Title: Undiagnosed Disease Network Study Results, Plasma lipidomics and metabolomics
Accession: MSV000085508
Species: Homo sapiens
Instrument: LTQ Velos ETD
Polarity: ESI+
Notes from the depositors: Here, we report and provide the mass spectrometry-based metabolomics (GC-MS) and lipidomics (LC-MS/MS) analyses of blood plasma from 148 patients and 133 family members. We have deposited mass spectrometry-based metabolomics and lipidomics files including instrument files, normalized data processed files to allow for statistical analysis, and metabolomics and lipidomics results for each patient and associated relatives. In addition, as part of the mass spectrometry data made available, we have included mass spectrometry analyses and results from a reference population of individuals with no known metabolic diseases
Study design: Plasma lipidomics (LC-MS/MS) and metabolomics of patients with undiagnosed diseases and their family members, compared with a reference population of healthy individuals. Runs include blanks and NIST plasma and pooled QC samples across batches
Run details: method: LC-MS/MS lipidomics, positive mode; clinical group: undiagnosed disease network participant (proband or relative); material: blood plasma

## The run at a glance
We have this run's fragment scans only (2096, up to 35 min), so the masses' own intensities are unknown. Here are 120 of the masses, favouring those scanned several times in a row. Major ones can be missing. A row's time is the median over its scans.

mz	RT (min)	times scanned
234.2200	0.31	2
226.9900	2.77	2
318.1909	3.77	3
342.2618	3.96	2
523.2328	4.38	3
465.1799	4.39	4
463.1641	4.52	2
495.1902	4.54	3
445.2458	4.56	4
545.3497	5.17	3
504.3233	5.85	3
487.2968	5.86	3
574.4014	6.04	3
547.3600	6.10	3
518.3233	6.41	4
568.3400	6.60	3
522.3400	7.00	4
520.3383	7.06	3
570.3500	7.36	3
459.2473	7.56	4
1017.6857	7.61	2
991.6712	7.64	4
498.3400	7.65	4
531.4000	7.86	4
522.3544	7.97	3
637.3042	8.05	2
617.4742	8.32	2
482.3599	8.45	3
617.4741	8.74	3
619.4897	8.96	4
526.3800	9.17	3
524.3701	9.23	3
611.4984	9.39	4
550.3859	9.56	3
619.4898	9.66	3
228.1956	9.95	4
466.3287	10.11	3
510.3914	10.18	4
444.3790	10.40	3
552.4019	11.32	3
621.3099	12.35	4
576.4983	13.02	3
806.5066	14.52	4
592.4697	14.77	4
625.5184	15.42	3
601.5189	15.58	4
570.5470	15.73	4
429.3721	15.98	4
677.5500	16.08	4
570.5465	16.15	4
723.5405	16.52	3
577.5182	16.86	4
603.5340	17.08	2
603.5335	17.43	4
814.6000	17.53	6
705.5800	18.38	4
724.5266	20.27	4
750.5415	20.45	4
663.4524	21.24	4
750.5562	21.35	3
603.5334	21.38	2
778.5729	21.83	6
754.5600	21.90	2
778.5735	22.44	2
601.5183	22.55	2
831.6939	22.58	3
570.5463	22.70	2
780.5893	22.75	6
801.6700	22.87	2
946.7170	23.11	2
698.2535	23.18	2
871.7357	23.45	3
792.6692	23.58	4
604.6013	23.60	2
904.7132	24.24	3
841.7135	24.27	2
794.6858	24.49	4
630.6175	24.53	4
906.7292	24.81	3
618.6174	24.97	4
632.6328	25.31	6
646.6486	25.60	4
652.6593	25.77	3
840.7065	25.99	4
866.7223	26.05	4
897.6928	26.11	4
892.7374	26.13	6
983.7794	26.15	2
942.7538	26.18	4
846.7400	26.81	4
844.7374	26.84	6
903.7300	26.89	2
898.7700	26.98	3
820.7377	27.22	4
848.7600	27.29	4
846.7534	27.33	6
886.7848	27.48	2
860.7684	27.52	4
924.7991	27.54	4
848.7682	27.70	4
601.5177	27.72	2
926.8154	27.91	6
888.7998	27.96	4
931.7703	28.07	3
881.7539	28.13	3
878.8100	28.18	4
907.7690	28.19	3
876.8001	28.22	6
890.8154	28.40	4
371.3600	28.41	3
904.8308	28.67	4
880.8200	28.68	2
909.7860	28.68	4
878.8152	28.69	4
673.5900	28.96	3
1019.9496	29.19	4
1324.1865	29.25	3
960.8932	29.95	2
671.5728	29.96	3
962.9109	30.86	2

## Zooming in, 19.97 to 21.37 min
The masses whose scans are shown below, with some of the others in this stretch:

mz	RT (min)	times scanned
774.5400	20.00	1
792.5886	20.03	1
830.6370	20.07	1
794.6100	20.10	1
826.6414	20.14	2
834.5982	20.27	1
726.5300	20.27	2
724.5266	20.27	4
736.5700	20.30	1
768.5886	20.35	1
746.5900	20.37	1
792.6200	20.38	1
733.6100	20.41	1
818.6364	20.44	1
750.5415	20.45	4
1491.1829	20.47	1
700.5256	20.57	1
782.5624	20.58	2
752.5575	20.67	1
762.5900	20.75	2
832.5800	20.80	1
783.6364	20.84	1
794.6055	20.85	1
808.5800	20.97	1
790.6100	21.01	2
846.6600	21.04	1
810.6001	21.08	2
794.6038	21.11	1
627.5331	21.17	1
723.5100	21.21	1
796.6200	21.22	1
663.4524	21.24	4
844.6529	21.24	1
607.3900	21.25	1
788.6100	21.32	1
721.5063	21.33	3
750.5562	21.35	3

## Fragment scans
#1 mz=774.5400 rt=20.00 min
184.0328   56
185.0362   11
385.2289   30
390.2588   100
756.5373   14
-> Best ion formula, uncertain: C45H77NO7P+. A better scan would help confirm this.

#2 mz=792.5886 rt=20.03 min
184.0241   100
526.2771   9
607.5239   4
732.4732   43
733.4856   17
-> Best ion formula, uncertain: C46H83NO7P+. A better scan would help confirm this.

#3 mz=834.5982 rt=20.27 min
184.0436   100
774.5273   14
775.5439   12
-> Best ion formula, uncertain: C48H85NO8P+. A better scan would help confirm this. (p = 0.87)

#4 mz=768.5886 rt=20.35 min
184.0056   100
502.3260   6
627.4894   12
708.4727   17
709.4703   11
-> Best ion formula, uncertain: C44H83NO7P+. A better scan would help confirm this.

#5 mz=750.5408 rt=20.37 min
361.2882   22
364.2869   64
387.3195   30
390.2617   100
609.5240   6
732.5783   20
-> Best ion formula, uncertain: C43H77NO7P+.

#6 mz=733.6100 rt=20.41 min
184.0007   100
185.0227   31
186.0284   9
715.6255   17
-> Candidate ion formulas, none certain: C42H86O7P+, score 0.40. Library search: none.

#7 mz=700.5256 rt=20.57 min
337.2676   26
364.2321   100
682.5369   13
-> The ion is C39H75NO7P+.

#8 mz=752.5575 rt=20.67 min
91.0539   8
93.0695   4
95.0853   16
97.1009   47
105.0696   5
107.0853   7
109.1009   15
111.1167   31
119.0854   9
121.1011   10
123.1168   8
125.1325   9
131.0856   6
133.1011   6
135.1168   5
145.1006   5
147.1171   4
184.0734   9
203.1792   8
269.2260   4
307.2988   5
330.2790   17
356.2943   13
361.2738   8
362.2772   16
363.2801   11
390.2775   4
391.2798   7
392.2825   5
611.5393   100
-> The ion is C43H79NO7P+. (p = 0.99). Class: Glycerophospholipids.
Peak assignments:
91.0539 C7H7+
93.0695 C7H9+
95.0853 C7H11+
97.1009 C7H13+
105.0696 C8H9+
107.0853 C8H11+
109.1009 C8H13+
111.1167 C8H15+
119.0854 C9H11+
121.1011 C9H13+
123.1168 C9H15+
125.1325 C9H17+
131.0856 C10H11+
133.1011 C10H13+
135.1168 C10H15+
145.1006 C11H13+
147.1171 C11H15+
184.0734 C5H15NO4P+
203.1792 C15H23+
269.2260 C20H29+
307.2988 C21H39O+
330.2790 C22H36NO+
356.2943 C24H38NO+
361.2738 C23H37O3+
390.2775 C20H41NO4P+
611.5393 C41H71O3+

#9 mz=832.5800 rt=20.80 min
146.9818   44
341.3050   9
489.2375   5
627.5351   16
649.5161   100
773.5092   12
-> A weak lead: PC 38:4, C46H84NO8P, [M+Na]+. (p = 0.50).
Peak assignments:
146.9818 C2H5NaO4P+
341.3050 C21H41O3+
489.2375 C25H39NaO6P+
627.5351 C41H71O4+
773.5092 C43H75NaO8P+ loss of C3H9N

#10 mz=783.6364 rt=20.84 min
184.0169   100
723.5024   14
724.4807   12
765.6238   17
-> Best ion formula, uncertain: C45H88N2O6P+. A better scan would help confirm this.

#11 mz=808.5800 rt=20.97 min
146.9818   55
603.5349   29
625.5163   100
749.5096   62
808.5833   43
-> Best ion formula, uncertain: C44H84NNaO8P+. (p = 0.64).
Peak assignments:
146.9818 C2H5NaO4P+
603.5349 C39H71O4+
749.5096 C41H75NaO8P+ loss of C3H9N
808.5833 C44H84NNaO8P+ (precursor)

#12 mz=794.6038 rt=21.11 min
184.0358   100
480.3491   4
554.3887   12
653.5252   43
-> Best ion formula, uncertain: C46H85NO7P+.

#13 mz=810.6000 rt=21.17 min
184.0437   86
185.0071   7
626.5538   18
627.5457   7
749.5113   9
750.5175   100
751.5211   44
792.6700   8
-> Best ion formula, uncertain: C46H85NO8P+. (p = 0.87). Class: Glycerophospholipids.
Peak assignments:
627.5457 C38H76O4P+
750.5175 C43H75O8P+•

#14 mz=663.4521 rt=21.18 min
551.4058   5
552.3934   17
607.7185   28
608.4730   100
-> The ion is C42H64O4P+. A better scan would help confirm this. Much of the strong signal is not assigned to this ion.

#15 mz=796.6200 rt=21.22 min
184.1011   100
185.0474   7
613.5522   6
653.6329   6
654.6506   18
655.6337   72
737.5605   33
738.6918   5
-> Best ion formula, uncertain: C46H87NO7P+.

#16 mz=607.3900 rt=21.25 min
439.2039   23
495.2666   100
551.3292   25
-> Likely formula C38H55O4P ([M+H]+, ion C38H56O4P+). (p = 0.88). Class: Organic phosphoric acids and derivatives.
Peak assignments:
439.2039 C26H32O4P+
495.2666 C30H40O4P+
551.3292 C34H48O4P+ loss of C4H8
Possible structures for C38H55O4P [M+H]+ (probability):
CC(C)(C)c1ccc(OP(=O)(Oc2ccc(C(C)(C)C)cc2C(C)(C)C)Oc2ccc(C(C)(C)C)cc2C(C)(C)C)cc1 (in silico): 0.16
(2-tert-butylphenyl) bis(2,4-ditert-butylphenyl) phosphate, CC(C)(C)c1ccc(OP(=O)(Oc2ccccc2C(C)(C)C)Oc2ccc(C(C)(C)C)cc2C(C)(C)C)c(C(C)(C)C)c1: 0.04
not listed: 0.80

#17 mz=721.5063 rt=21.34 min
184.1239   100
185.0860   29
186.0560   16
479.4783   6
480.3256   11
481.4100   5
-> Best ion formula, uncertain: C38H73O12+. A better scan would help confirm this. (p = 0.54).
Peak assignments:
184.1239 C14H16+•

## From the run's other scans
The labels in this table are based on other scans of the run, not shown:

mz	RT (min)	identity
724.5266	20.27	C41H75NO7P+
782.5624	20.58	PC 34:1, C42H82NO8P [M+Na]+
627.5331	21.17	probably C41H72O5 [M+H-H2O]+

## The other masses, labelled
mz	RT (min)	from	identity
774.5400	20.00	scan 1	tentatively C45H77NO7P+
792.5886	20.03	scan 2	tentatively C46H83NO7P+
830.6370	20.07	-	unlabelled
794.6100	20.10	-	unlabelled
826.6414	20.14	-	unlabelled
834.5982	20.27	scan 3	tentatively C48H85NO8P+
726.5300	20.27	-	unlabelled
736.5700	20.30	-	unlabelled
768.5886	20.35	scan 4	tentatively C44H83NO7P+
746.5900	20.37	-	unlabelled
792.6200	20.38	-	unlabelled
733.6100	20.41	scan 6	unlabelled
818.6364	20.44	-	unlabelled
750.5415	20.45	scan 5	tentatively C43H77NO7P+
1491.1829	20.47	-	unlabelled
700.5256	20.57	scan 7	probably C39H75NO7P+
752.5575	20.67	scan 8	C43H79NO7P+
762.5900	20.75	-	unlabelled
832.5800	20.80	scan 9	tentatively PC 38:4, C46H84NO8P [M+Na]+
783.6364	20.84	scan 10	tentatively C45H88N2O6P+
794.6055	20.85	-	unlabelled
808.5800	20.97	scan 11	tentatively C44H84NNaO8P+
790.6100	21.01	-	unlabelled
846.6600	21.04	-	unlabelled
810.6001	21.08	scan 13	tentatively C46H85NO8P+
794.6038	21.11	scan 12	tentatively C46H85NO7P+
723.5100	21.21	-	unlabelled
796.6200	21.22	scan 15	tentatively C46H87NO7P+
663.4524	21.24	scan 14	probably C42H64O4P+ (the spectrum may be mixed)
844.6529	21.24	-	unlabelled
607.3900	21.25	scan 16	probably C38H55O4P [M+H]+
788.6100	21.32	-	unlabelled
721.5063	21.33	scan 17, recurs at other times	tentatively C38H73O12+ (perhaps background, or a peak's tail)
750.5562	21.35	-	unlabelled